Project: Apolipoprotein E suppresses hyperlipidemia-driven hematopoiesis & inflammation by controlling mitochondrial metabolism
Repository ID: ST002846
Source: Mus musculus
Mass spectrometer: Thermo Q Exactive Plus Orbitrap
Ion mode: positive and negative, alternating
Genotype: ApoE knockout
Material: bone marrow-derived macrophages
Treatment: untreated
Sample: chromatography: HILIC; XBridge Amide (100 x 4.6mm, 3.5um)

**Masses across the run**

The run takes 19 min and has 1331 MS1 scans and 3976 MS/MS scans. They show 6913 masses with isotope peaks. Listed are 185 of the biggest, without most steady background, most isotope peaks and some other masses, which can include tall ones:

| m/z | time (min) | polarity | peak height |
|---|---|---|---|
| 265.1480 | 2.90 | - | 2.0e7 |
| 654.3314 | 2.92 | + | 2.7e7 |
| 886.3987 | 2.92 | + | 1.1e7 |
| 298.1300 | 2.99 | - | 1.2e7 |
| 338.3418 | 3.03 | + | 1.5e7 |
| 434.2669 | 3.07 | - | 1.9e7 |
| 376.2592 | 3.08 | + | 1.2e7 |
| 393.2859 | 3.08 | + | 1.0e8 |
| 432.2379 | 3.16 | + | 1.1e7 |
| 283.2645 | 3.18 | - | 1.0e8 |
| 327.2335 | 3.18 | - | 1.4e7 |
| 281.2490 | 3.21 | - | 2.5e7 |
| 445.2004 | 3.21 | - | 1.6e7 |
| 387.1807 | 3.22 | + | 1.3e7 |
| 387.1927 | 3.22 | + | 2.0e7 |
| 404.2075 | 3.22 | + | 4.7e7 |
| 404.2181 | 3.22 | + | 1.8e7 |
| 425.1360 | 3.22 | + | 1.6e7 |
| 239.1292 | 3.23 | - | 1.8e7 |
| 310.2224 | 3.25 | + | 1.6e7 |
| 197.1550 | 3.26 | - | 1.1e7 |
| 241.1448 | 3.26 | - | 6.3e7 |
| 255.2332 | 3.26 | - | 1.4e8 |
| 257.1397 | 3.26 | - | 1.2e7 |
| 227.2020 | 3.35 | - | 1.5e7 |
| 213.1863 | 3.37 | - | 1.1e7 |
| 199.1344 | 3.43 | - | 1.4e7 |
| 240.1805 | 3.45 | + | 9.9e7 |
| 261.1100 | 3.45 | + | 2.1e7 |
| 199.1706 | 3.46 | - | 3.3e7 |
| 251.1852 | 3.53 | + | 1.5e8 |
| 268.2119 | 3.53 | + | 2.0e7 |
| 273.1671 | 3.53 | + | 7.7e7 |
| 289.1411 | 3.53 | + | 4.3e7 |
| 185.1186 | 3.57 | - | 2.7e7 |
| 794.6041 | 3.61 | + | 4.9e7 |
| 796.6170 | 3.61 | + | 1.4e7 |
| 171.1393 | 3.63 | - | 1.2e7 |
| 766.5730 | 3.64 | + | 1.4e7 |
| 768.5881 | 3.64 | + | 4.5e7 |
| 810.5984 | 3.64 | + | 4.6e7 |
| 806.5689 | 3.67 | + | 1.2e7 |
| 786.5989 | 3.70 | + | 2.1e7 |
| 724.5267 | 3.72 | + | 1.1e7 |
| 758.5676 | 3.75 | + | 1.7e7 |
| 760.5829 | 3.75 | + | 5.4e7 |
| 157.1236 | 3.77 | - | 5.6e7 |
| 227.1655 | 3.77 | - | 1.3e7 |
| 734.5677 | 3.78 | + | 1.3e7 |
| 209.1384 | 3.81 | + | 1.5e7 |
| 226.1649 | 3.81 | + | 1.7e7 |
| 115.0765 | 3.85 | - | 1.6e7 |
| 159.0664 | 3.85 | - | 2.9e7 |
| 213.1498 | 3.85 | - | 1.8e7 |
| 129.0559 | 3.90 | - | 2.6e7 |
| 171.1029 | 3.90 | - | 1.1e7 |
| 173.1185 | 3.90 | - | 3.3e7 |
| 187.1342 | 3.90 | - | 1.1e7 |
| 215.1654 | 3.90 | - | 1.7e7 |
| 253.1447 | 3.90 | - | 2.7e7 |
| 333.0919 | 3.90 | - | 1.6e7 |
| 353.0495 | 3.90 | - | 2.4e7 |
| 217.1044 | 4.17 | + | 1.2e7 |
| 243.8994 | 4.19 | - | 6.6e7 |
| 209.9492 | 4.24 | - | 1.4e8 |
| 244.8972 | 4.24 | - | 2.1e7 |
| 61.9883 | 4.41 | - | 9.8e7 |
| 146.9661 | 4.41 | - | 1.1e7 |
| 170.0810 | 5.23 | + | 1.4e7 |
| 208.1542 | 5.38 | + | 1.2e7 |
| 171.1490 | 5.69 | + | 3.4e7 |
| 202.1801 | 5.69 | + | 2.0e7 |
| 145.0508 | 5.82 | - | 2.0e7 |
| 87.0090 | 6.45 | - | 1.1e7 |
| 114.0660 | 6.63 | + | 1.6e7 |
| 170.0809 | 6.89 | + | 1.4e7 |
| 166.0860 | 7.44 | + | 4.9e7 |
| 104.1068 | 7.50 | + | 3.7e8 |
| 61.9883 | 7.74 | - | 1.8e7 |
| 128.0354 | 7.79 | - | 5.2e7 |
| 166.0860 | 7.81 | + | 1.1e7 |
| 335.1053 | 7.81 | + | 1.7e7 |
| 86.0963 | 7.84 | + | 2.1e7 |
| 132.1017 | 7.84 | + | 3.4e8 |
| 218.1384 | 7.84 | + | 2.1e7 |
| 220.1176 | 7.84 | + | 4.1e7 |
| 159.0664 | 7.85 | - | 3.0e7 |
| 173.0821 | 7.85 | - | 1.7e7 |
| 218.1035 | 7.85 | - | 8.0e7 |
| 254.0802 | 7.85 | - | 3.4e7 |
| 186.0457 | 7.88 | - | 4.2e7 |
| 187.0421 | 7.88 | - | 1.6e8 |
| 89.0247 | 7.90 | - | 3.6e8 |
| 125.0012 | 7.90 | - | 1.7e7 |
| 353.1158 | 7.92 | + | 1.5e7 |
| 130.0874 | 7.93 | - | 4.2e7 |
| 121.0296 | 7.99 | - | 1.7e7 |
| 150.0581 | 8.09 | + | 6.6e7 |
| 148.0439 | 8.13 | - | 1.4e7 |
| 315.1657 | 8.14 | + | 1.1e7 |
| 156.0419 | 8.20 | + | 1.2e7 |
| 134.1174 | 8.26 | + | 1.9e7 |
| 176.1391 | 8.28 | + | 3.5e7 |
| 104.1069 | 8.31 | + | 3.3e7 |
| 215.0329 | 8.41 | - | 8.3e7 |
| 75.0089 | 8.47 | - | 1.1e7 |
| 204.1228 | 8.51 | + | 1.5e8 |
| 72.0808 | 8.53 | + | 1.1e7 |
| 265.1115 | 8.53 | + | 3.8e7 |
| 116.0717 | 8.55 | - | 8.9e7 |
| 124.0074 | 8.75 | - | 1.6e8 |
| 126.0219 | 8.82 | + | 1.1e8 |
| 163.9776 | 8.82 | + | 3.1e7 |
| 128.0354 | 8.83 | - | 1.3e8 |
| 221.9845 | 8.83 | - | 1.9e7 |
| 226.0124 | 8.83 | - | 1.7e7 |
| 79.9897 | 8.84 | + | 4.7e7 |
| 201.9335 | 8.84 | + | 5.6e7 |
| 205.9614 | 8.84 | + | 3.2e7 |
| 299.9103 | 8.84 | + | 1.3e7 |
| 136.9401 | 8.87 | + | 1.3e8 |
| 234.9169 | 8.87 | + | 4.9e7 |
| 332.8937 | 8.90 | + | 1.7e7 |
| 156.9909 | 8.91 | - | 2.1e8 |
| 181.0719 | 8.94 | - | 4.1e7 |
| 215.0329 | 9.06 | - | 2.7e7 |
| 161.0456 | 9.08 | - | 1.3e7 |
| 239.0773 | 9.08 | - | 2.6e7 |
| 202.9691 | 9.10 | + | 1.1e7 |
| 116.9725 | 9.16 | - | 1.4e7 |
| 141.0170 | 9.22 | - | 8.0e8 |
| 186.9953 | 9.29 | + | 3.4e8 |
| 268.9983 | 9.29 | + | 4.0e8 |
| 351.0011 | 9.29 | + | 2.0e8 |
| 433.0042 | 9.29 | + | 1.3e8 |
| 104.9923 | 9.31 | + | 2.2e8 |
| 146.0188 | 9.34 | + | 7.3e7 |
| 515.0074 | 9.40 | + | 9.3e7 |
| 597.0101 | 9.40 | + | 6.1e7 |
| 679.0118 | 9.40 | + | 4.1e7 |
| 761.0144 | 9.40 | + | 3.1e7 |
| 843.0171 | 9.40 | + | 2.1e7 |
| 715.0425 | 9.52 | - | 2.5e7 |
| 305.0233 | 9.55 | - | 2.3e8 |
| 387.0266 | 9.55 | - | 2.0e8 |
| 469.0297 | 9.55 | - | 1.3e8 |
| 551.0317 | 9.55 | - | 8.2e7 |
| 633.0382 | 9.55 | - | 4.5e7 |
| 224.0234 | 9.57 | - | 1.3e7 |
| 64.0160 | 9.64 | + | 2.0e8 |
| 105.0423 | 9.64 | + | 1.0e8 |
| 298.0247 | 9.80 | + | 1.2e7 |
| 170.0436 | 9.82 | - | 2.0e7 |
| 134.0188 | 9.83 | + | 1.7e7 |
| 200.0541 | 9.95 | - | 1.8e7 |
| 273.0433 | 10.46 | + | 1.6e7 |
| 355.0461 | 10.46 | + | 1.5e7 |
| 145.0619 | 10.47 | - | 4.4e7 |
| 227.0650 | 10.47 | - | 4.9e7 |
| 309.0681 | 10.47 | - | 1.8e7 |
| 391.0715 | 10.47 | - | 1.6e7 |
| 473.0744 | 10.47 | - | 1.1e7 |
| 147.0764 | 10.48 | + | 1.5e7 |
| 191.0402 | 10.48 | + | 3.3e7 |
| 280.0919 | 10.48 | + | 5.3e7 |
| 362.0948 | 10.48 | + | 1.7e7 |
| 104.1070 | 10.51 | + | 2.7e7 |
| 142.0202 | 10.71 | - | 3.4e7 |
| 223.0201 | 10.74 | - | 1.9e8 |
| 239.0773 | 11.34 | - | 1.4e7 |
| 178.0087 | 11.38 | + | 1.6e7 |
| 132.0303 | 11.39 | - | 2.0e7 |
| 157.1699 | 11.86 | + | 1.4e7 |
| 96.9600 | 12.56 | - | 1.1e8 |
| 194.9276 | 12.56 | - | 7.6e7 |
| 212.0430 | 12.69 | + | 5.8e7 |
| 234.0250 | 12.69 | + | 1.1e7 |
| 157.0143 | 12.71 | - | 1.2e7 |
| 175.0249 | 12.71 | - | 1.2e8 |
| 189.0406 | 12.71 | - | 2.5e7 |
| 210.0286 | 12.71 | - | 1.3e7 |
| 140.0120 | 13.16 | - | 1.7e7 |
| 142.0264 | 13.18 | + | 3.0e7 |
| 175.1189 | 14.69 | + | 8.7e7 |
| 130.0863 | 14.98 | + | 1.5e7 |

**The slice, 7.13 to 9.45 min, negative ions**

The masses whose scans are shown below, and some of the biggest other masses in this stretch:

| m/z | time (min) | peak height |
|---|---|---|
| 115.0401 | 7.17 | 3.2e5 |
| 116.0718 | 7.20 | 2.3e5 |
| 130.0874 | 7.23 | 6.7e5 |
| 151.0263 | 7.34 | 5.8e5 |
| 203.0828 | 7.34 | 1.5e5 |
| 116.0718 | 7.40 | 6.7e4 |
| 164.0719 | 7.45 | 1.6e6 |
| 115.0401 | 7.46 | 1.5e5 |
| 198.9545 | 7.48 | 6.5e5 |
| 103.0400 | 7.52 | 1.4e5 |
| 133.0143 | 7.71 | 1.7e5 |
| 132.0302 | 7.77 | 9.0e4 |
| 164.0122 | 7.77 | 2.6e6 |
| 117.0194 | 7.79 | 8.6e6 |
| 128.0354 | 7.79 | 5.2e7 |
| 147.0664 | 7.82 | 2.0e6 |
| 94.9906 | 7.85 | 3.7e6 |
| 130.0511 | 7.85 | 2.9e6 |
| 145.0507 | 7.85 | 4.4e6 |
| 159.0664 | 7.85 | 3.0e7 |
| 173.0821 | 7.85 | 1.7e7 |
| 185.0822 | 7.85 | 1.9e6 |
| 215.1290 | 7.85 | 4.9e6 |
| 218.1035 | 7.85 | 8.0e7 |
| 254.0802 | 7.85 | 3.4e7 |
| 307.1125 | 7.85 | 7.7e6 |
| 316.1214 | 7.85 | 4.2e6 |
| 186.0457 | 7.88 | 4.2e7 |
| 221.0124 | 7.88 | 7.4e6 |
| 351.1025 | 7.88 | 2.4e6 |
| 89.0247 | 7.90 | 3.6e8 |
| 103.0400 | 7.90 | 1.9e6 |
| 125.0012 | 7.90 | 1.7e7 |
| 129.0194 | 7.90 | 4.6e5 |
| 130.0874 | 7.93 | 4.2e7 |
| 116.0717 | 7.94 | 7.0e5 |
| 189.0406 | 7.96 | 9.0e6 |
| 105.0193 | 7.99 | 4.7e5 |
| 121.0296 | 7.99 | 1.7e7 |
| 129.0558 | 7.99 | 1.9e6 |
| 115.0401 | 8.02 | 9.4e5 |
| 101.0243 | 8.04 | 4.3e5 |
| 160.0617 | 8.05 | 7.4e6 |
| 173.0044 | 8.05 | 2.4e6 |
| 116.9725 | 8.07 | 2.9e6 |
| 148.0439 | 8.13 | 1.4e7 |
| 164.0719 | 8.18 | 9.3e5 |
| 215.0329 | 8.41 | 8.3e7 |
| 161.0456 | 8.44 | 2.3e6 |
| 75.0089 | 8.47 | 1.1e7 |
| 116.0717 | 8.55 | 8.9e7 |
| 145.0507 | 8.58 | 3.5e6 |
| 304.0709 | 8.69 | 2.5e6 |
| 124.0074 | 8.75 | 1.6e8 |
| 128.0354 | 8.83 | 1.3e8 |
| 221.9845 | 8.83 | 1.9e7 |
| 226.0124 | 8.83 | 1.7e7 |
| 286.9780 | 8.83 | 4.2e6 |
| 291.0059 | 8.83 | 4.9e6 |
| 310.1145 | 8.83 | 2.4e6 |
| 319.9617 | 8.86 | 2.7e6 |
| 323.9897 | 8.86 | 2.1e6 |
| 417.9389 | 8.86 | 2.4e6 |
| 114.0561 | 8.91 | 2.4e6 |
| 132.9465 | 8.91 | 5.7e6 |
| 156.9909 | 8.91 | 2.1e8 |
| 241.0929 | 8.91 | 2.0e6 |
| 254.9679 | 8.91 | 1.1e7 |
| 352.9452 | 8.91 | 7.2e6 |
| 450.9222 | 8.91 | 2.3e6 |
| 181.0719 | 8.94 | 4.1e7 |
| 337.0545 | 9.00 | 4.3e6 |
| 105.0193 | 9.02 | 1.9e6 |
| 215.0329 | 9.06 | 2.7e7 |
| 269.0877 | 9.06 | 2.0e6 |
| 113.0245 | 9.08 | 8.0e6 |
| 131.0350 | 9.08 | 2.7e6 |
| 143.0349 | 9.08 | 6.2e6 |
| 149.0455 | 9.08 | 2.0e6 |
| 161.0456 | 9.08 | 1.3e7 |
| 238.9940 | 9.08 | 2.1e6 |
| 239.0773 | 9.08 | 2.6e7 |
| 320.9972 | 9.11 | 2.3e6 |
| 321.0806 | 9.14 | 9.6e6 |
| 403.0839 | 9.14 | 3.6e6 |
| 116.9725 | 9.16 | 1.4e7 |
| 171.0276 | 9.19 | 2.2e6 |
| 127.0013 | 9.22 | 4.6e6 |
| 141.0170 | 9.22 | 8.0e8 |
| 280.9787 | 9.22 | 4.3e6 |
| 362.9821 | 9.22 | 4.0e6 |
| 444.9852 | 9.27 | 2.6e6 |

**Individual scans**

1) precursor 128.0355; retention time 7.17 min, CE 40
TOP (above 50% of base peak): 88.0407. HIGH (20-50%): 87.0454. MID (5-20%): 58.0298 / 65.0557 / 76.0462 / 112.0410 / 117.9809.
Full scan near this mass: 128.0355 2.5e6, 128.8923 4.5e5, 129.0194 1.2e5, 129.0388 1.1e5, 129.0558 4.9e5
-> Ion formula probably C5H6NO3-.
Annotated peaks:
58.0298: C2H4NO- (C3H2O2 lost)

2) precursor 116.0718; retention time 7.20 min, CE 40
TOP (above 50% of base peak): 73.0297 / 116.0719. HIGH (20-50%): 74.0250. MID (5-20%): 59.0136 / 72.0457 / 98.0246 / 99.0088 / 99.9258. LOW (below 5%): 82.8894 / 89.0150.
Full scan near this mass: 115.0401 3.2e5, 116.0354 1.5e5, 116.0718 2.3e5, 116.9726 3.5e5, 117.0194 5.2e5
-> Composition C5H10NO2-; not identified further. Class: Carboxylic acids and derivatives.
Annotated peaks:
59.0136: C2H3O2- (C3H7N lost)
72.0457: C3H6NO- (C2H4O lost)
73.0297: C3H5O2- (C2H5N lost)
74.0250: C2H4NO2- (C3H6 lost)
116.0719: C5H10NO2- (precursor)

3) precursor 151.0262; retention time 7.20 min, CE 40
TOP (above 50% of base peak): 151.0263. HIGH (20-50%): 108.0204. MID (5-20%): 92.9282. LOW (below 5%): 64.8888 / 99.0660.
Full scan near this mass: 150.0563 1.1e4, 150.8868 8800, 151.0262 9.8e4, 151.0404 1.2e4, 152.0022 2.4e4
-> Composition C5H3N4O2-; not identified further.
Annotated peaks:
108.0204: C4H2N3O- (HNCO lost)
151.0263: C5H3N4O2- (precursor)

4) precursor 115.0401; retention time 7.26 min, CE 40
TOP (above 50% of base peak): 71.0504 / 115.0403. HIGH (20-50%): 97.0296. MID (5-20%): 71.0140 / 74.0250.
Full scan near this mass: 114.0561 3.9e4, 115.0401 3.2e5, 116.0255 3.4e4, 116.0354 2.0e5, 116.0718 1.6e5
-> Likely formula C5H8O3 ([M-H]-, ion C5H7O3-).
Possible structures for C5H8O3 [M-H]- (probability):
Levulinic acid, CC(=O)CCC(=O)O (0.17)
5-oxopentanoate, O=CCCCC(=O)O (0.15)
none of these (0.68)
Annotated peaks:
71.0140: C3H3O2- (C2H4O lost)
71.0504: C4H7O- (CO2 lost)
97.0296: C5H5O2- (H2O lost)
115.0403: C5H7O3- (precursor)

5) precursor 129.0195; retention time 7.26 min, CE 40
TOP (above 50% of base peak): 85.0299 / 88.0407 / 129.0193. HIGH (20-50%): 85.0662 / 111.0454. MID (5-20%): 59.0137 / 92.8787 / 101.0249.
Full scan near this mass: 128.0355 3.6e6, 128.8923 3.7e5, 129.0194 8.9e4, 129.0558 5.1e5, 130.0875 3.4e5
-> Composition C5H5O4-; not identified further. A better scan would help confirm this. The spectrum may be mixed.

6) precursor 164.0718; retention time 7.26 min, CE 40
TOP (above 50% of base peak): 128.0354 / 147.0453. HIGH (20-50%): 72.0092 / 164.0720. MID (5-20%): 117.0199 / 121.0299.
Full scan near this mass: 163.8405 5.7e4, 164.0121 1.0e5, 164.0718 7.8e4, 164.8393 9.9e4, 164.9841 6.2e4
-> Tentatively Phenylalanine, NC(Cc1ccccc1)C(=O)O (C9H11NO2, [M-H]-). The spectrum may be mixed.

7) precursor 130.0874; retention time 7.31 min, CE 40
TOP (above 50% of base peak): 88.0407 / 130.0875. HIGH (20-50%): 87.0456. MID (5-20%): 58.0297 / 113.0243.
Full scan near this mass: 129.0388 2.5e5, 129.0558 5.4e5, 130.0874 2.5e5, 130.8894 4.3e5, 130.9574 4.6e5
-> Composition C6H12NO2-; not identified further. Class: Carboxylic acids and derivatives.
Annotated peaks:
58.0297: C2H4NO- (C4H8O lost)
87.0456: C4H7O2- (C2H5N lost)
88.0407: C3H6NO2- (C3H6 lost)
130.0875: C6H12NO2- (precursor)

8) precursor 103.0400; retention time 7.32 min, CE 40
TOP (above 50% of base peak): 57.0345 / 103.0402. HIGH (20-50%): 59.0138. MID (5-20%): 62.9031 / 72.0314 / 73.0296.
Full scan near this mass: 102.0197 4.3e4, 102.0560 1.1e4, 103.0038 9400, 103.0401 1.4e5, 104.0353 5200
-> Composition C4H7O3-; not identified further.
Annotated peaks:
57.0345: C3H5O- (CH2O2 lost)
59.0138: C2H3O2- (C2H4O lost)
73.0296: C3H5O2- (CH2O lost)
103.0402: C4H7O3- (precursor)

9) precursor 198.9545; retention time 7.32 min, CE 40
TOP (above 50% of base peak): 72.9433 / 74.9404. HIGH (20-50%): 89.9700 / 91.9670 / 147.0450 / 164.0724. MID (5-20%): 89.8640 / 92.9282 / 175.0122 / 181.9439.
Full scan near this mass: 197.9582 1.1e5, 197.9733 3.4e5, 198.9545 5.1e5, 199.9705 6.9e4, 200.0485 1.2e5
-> Likely inorganic or metal-containing ion.

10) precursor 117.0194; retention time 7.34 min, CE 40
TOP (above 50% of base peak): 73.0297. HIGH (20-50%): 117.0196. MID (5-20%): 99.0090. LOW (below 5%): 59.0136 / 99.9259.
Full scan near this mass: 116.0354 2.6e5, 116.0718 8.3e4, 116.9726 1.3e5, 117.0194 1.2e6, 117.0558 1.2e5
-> Composition C4H5O4-; not identified further.
Annotated peaks:
59.0136: C2H3O2- (C2H2O2 lost)
73.0297: C3H5O2- (CO2 lost)
99.0090: C4H3O3- (H2O lost)
117.0196: C4H5O4- (precursor)

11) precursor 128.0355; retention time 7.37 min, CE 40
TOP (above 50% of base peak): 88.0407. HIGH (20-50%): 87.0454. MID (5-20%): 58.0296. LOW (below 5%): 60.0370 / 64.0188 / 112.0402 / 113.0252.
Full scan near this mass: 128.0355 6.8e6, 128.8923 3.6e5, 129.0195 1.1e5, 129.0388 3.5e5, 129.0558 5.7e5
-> Ion formula probably C5H6NO3-.
Annotated peaks:
58.0296: C2H4NO- (C3H2O2 lost)

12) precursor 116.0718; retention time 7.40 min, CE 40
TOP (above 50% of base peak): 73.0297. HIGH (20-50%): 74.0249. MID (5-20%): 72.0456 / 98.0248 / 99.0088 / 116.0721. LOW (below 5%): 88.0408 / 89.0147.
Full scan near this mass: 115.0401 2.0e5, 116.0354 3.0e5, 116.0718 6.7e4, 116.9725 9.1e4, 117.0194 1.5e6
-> Composition C5H10NO2-; not identified further. Class: Carboxylic acids and derivatives.
Annotated peaks:
72.0456: C3H6NO- (C2H4O lost)
73.0297: C3H5O2- (C2H5N lost)
74.0249: C2H4NO2- (C3H6 lost)
116.0721: C5H10NO2- (precursor)

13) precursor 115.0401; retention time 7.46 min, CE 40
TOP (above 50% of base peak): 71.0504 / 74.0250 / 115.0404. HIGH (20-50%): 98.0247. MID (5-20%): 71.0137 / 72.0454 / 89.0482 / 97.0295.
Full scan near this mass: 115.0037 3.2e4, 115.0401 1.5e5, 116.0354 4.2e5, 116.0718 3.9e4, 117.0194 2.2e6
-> Likely formula C5H8O3 ([M-H]-, ion C5H7O3-).
Possible structures for C5H8O3 [M-H]- (probability):
5-oxopentanoate, O=CCCCC(=O)O (0.35)
4-hydroxypent-2-enoic acid, CC(O)C=CC(=O)O (0.18)
none of these (0.47)
Annotated peaks:
71.0137: C3H3O2- (C2H4O lost)
71.0504: C4H7O- (CO2 lost)
97.0295: C5H5O2- (H2O lost)
115.0404: C5H7O3- (precursor)

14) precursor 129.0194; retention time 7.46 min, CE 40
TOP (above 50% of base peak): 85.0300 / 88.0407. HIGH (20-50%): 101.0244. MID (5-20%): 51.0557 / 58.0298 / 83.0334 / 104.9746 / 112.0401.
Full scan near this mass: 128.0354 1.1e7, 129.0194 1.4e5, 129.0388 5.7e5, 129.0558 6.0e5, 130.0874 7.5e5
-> Likely formula C5H6O4 ([M-H]-, ion C5H5O4-).
Possible structures for C5H6O4 [M-H]- (probability):
O=C1CCC(C(=O)O)O1 (0.06)
Itaconic acid, C=C(CC(=O)O)C(=O)O (0.05)
none of these (0.89)
Annotated peaks:
85.0300: C4H5O2- (CO2 lost)
101.0244: C4H5O3- (CO lost)

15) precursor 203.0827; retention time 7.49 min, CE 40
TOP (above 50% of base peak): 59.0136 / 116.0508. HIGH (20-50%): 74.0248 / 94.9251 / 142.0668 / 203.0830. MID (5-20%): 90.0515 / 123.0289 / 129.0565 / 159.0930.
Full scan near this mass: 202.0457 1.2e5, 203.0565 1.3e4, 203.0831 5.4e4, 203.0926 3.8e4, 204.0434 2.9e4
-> Likely formula C11H12N2O2 ([M-H]-, ion C11H11N2O2-). A better scan would help confirm this. The spectrum may be mixed.
Possible structures for C11H12N2O2 [M-H]- (probability):
Tryptophan, NC(Cc1c[nH]c2ccccc12)C(=O)O (0.27)
none of these (0.73)
Annotated peaks:
59.0136: C2H3O2-
74.0248: C2H4NO2-
116.0508: C8H6N- (C3H5NO2 lost)
142.0668: C10H8N- (CH3NO2 lost)
159.0930: C10H11N2- (CO2 lost)
203.0830: C11H11N2O2- (precursor)

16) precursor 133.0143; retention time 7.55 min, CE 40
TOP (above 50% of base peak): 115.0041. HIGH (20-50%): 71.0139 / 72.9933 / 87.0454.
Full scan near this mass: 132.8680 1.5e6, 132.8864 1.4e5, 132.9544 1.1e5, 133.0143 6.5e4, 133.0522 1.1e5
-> Composition C4H5O5-; not identified further.
Annotated peaks:
71.0139: C3H3O2- (CH2O3 lost)
72.9933: C2HO3- (C2H4O2 lost)
115.0041: C4H3O4- (H2O lost)

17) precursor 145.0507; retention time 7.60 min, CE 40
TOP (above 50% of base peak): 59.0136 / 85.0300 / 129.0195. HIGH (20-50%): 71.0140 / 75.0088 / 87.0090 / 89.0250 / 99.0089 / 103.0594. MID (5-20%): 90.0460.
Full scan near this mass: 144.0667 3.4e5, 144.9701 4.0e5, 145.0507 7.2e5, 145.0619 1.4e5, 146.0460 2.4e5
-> Composition C6H9O4-; not identified further.
Annotated peaks:
59.0136: C2H3O2- (C4H6O2 lost)
71.0140: C3H3O2- (C3H6O2 lost)
75.0088: C2H3O3- (C4H6O lost)
85.0300: C4H5O2- (C2H4O2 lost)
87.0090: C3H3O3- (C3H6O lost)
89.0250: C3H5O3- (C3H4O lost)
99.0089: C4H3O3- (C2H6O lost)
129.0195: C5H5O4- (CH4 lost)

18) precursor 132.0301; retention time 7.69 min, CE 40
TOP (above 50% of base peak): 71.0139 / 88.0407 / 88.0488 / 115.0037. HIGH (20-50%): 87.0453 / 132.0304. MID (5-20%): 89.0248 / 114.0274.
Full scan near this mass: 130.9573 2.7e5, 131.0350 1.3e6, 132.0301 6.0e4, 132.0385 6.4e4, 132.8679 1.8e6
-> Composition C4H6NO4-; not identified further. Class: Carboxylic acids and derivatives. The spectrum may be mixed.
Annotated peaks:
71.0139: C3H3O2- (CH3NO2 lost)
88.0407: C3H6NO2- (CO2 lost)
89.0248: C3H5O3- (HNCO lost)
115.0037: C4H3O4- (NH3 lost)
132.0304: C4H6NO4- (precursor)

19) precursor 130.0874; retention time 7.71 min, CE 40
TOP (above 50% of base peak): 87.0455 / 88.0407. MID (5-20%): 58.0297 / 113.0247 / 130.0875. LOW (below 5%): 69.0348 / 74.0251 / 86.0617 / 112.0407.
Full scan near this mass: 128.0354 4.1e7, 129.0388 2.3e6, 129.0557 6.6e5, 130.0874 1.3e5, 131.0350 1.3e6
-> Composition C6H12NO2-; not identified further. Class: Carboxylic acids and derivatives.
Annotated peaks:
58.0297: C2H4NO- (C4H8O lost)
69.0348: C4H5O- (C2H7NO lost)
87.0455: C4H7O2- (C2H5N lost)
88.0407: C3H6NO2- (C3H6 lost)
130.0875: C6H12NO2- (precursor)

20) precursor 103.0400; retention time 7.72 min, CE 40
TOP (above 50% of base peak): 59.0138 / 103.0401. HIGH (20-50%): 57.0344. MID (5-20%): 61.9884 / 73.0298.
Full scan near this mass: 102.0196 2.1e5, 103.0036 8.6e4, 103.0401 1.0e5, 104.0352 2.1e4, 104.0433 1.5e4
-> Composition C4H7O3-; not identified further. Class: Organooxygen compounds.
Annotated peaks:
57.0344: C3H5O- (CH2O2 lost)
59.0138: C2H3O2- (C2H4O lost)
73.0298: C3H5O2- (CH2O lost)
103.0401: C4H7O3- (precursor)

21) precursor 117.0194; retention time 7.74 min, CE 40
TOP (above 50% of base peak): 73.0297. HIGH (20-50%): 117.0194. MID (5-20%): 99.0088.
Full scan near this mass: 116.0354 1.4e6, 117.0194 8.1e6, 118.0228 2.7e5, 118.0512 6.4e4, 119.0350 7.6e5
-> Composition C4H5O4-; not identified further.
Annotated peaks:
73.0297: C3H5O2- (CO2 lost)
99.0088: C4H3O3- (H2O lost)
117.0194: C4H5O4- (precursor)

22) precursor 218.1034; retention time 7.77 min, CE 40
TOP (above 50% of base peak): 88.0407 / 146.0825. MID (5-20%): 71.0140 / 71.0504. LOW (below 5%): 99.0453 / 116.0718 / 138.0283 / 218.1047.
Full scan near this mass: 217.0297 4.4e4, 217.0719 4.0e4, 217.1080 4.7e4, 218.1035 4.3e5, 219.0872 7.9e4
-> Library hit: pantothenic acid; C9H17NO5; [M-H]-; CC(C)(CO)C(O)C(=O)NCCC(=O)O. No standard was run, so an isomer is possible. Belongs to Organooxygen compounds.
Annotated peaks:
71.0140: C3H3O2-
71.0504: C4H7O-
88.0407: C3H6NO2-
99.0453: C5H7O2-
116.0718: C5H10NO2-
146.0825: C6H12NO3- (C3H4O2 lost)
218.1047: C9H16NO5- (precursor)

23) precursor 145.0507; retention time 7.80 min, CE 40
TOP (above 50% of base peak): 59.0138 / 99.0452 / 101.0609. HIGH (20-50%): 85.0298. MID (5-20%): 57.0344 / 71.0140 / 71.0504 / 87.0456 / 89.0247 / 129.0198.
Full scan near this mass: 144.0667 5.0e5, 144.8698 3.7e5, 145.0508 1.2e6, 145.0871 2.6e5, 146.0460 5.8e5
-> Composition C6H9O4-; not identified further.
Annotated peaks:
57.0344: C3H5O- (C3H4O3 lost)
59.0138: C2H3O2- (C4H6O2 lost)
71.0140: C3H3O2- (C3H6O2 lost)
71.0504: C4H7O- (C2H2O3 lost)
85.0298: C4H5O2- (C2H4O2 lost)
87.0456: C4H7O2- (C2H2O2 lost)
89.0247: C3H5O3- (C3H4O lost)
99.0452: C5H7O2- (CH2O2 lost)
101.0609: C5H9O2- (CO2 lost)
129.0198: C5H5O4- (CH4 lost)

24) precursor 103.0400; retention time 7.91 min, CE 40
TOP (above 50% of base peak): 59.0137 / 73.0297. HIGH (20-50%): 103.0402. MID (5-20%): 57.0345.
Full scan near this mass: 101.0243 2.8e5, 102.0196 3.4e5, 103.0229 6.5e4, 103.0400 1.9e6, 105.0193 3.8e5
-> Composition C4H7O3-; not identified further. Class: Organooxygen compounds.
Annotated peaks:
57.0345: C3H5O- (CH2O2 lost)
59.0137: C2H3O2- (C2H4O lost)
73.0297: C3H5O2- (CH2O lost)
103.0402: C4H7O3- (precursor)

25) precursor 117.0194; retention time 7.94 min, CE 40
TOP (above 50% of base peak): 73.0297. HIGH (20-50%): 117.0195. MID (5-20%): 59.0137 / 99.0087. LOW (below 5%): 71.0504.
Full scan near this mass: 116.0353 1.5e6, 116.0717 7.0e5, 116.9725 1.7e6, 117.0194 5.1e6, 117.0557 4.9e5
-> Composition C4H5O4-; not identified further.
Annotated peaks:
59.0137: C2H3O2- (C2H2O2 lost)
73.0297: C3H5O2- (CO2 lost)
99.0087: C4H3O3- (H2O lost)
117.0195: C4H5O4- (precursor)

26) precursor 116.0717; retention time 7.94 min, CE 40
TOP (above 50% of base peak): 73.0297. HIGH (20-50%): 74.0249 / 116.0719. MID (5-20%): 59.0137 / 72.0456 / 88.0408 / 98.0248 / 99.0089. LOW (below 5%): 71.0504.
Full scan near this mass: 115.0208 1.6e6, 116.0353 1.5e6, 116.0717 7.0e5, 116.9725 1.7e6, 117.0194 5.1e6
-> Composition C5H10NO2-; not identified further. Class: Carboxylic acids and derivatives.
Annotated peaks:
59.0137: C2H3O2- (C3H7N lost)
72.0456: C3H6NO- (C2H4O lost)
73.0297: C3H5O2- (C2H5N lost)
74.0249: C2H4NO2- (C3H6 lost)
88.0408: C3H6NO2- (C2H4 lost)
116.0719: C5H10NO2- (precursor)

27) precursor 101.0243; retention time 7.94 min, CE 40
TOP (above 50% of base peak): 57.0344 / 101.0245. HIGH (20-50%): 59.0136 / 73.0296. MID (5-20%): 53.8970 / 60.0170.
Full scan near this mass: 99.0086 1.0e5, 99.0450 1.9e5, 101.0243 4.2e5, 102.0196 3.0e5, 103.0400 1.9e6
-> Composition C4H5O3-; not identified further.
Annotated peaks:
57.0344: C3H5O- (CO2 lost)
59.0136: C2H3O2- (C2H2O lost)
73.0296: C3H5O2- (CO lost)
101.0245: C4H5O3- (precursor)

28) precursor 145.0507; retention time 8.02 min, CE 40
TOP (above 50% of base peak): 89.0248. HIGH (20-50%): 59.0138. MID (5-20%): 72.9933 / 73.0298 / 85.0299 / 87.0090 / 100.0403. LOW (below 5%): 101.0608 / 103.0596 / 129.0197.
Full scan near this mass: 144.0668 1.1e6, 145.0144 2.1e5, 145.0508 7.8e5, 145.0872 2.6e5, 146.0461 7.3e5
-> Composition C6H9O4-; not identified further.
Annotated peaks:
59.0138: C2H3O2- (C4H6O2 lost)
72.9933: C2HO3- (C4H8O lost)
73.0298: C3H5O2- (C3H4O2 lost)
85.0299: C4H5O2- (C2H4O2 lost)
87.0090: C3H3O3- (C3H6O lost)
89.0248: C3H5O3- (C3H4O lost)

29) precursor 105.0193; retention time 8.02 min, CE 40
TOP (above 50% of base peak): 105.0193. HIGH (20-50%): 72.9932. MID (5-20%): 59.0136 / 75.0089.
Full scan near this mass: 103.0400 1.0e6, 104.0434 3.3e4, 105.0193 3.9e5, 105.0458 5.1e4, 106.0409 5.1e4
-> Composition C3H5O4-; not identified further.
Annotated peaks:
59.0136: C2H3O2- (CH2O2 lost)
72.9932: C2HO3- (CH4O lost)
75.0089: C2H3O3- (CH2O lost)
105.0193: C3H5O4- (precursor)

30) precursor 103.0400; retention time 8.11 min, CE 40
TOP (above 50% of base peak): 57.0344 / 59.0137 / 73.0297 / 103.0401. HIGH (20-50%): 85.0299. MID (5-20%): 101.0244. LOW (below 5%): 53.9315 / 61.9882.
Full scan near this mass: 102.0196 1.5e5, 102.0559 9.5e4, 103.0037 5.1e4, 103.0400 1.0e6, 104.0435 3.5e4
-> Composition C4H7O3-; not identified further.
Annotated peaks:
57.0344: C3H5O- (CH2O2 lost)
59.0137: C2H3O2- (C2H4O lost)
73.0297: C3H5O2- (CH2O lost)
85.0299: C4H5O2- (H2O lost)
103.0401: C4H7O3- (precursor)

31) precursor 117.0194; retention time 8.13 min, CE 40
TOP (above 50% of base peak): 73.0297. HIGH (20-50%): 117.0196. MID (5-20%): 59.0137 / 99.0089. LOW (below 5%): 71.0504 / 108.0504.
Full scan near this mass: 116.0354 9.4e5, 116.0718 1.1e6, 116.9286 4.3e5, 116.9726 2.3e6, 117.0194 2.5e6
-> Composition C4H5O4-; not identified further.
Annotated peaks:
59.0137: C2H3O2- (C2H2O2 lost)
73.0297: C3H5O2- (CO2 lost)
99.0089: C4H3O3- (H2O lost)
117.0196: C4H5O4- (precursor)

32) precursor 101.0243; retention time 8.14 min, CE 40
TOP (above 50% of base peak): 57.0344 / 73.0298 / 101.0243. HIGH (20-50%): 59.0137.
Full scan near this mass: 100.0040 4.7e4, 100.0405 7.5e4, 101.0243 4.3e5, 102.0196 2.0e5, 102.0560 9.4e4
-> Composition C4H5O3-; not identified further.
Annotated peaks:
57.0344: C3H5O- (CO2 lost)
59.0137: C2H3O2- (C2H2O lost)
73.0298: C3H5O2- (CO lost)
101.0243: C4H5O3- (precursor)

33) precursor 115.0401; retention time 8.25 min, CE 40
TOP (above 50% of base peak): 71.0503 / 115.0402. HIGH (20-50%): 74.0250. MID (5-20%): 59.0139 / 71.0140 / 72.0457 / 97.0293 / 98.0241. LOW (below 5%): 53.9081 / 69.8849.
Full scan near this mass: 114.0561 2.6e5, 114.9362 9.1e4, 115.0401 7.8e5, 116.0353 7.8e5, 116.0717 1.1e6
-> Composition C5H7O3-; not identified further. Class: Fatty Acyls.
Annotated peaks:
59.0139: C2H3O2- (C3H4O lost)
71.0140: C3H3O2- (C2H4O lost)
71.0503: C4H7O- (CO2 lost)
97.0293: C5H5O2- (H2O lost)
115.0402: C5H7O3- (precursor)

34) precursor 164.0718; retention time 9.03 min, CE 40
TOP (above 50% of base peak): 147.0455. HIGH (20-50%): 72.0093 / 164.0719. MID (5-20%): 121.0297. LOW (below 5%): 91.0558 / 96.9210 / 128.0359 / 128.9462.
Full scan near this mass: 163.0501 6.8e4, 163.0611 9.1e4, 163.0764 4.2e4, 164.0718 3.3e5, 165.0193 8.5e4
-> Phenylalanine, NC(Cc1ccccc1)C(=O)O or a close isomer (C9H11NO2, [M-H]-). Class: Carboxylic acids and derivatives.
Possible structures for C9H11NO2 [M-H]- (probability):
Phenylalanine, NC(Cc1ccccc1)C(=O)O (0.48)
none of these (0.52)
Annotated peaks:
72.0093: C2H2NO2- (C7H8 lost)
121.0297: C7H5O2- (C2H5N lost)
147.0455: C9H7O2- (NH3 lost)
164.0719: C9H10NO2- (precursor)

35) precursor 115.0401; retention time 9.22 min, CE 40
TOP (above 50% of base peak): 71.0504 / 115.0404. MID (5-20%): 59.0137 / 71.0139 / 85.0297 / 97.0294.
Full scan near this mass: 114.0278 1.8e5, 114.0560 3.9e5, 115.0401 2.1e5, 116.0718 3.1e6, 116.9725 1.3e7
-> Likely formula C5H8O3 ([M-H]-, ion C5H7O3-).
Possible structures for C5H8O3 [M-H]- (probability):
3-Oxopentanoic acid, CCC(=O)CC(=O)O (0.29)
5-oxopentanoate, O=CCCCC(=O)O (0.07)
4-hydroxypent-2-enoic acid, CC(O)C=CC(=O)O (0.06)
none of these (0.58)
Annotated peaks:
59.0137: C2H3O2- (C3H4O lost)
71.0139: C3H3O2- (C2H4O lost)
71.0504: C4H7O- (CO2 lost)
85.0297: C4H5O2- (CH2O lost)
97.0294: C5H5O2- (H2O lost)
115.0404: C5H7O3- (precursor)

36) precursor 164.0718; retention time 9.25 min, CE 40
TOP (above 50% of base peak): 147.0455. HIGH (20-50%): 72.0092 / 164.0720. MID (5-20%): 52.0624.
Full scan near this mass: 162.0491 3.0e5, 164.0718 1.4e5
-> Likely formula C9H11NO2 ([M-H]-, ion C9H10NO2-).
Possible structures for C9H11NO2 [M-H]- (probability):
Phenylalanine, NC(Cc1ccccc1)C(=O)O (0.16)
none of these (0.84)
Annotated peaks:
72.0092: C2H2NO2- (C7H8 lost)
147.0455: C9H7O2- (NH3 lost)
164.0720: C9H10NO2- (precursor)

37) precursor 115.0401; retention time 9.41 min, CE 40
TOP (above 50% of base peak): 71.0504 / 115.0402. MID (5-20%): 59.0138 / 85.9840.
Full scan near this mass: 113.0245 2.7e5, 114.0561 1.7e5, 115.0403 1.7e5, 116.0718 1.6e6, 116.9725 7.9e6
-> Likely formula C5H8O3 ([M-H]-, ion C5H7O3-).
Annotated peaks:
59.0138: C2H3O2- (C3H4O lost)
71.0504: C4H7O- (CO2 lost)
115.0402: C5H7O3- (precursor)

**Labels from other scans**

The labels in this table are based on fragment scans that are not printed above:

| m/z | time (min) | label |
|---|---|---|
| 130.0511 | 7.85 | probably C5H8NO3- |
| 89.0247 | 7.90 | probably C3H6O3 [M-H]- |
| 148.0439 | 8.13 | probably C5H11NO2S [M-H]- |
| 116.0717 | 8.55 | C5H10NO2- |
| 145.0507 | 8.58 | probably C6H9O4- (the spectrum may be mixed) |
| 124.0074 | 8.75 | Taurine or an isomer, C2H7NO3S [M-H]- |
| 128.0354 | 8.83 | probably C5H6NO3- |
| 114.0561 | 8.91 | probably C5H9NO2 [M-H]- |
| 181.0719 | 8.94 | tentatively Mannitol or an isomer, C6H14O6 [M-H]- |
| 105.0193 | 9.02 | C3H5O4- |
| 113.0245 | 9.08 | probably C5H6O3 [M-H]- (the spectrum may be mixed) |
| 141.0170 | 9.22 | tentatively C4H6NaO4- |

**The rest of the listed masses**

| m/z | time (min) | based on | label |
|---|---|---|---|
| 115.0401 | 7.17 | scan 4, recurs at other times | probably C5H8O3 [M-H]- (perhaps background, or a peak's tail) |
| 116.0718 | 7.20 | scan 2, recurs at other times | C5H10NO2- (perhaps background, or a peak's tail) |
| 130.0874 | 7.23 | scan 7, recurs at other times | C6H12NO2- (perhaps background, or a peak's tail) |
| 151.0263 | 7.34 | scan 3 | C5H3N4O2- |
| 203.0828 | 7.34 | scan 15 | probably C11H12N2O2 [M-H]- (the spectrum may be mixed) |
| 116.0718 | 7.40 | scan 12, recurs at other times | C5H10NO2- (perhaps background, or a peak's tail) |
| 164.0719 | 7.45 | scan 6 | tentatively Phenylalanine, C9H11NO2 [M-H]- (the spectrum may be mixed) |
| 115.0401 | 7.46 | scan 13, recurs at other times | probably C5H8O3 [M-H]- (perhaps background, or a peak's tail) |
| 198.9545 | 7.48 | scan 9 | probably an inorganic or metal-containing ion |
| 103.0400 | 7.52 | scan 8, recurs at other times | C4H7O3- (perhaps background, or a peak's tail) |
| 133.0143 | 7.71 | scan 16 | C4H5O5- |
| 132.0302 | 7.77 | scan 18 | C4H6NO4- (the spectrum may be mixed) |
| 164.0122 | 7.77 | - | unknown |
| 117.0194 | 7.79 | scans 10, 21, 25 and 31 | C4H5O4- |
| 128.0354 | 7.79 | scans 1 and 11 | tentatively C5H6NO3- |
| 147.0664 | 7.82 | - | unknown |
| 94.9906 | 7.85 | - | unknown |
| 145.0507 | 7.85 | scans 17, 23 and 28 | C6H9O4- |
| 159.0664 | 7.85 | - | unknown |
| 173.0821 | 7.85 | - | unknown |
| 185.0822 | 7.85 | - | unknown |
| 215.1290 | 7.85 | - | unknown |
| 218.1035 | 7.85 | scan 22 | putatively pantothenic acid, C9H17NO5 [M-H]- |
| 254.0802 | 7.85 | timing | probably [M+Cl]- of the molecule that gives 218.1035 (putatively pantothenic acid) |
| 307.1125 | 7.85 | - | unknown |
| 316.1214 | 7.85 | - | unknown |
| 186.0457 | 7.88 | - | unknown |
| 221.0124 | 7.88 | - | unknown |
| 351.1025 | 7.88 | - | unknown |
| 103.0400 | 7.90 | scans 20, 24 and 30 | C4H7O3- |
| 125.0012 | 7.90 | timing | probably [M+Cl]- of the molecule that gives 89.0247 (C3H6O3) |
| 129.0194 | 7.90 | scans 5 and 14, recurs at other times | probably C5H6O4 [M-H]- (perhaps background, or a peak's tail) |
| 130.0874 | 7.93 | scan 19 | C6H12NO2- |
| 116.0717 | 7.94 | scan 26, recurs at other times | C5H10NO2- (perhaps background, or a peak's tail) |
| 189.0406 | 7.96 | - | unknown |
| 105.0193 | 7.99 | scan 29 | C3H5O4- |
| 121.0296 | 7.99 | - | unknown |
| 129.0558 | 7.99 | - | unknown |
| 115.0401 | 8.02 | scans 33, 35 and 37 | probably C5H8O3 [M-H]- |
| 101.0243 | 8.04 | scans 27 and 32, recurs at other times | C4H5O3- (perhaps background, or a peak's tail) |
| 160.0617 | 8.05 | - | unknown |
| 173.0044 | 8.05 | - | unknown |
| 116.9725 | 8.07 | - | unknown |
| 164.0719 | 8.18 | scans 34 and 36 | Phenylalanine or an isomer, C9H11NO2 [M-H]- |
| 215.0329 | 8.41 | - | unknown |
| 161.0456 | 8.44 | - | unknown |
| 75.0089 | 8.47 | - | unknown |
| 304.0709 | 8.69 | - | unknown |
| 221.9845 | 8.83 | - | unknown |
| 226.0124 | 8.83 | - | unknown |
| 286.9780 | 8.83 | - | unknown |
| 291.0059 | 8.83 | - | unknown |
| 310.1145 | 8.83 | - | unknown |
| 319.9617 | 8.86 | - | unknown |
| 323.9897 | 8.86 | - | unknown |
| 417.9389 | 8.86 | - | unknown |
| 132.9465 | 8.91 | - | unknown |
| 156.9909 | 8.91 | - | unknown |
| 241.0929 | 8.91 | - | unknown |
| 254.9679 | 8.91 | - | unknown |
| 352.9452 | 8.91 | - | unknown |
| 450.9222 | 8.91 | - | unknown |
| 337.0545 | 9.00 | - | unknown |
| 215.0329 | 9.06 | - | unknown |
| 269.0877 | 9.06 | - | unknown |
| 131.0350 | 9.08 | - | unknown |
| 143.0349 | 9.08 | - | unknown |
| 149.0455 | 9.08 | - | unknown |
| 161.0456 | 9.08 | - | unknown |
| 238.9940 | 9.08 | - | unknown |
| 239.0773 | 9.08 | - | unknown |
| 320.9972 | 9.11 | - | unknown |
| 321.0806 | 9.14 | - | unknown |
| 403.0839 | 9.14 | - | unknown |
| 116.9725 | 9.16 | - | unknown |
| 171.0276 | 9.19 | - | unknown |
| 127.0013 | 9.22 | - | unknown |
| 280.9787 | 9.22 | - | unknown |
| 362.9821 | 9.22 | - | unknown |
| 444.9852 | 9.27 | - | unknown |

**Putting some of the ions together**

- At 7.85 min, 2 masses probably come from one molecule, putatively pantothenic acid (C9H17NO5): 218.1035 [M-H]- and 254.0802 [M+Cl]-.
- At 7.90 min, 2 masses probably come from one molecule, C3H6O3: 89.0247 [M-H]- and 125.0012 [M+Cl]-.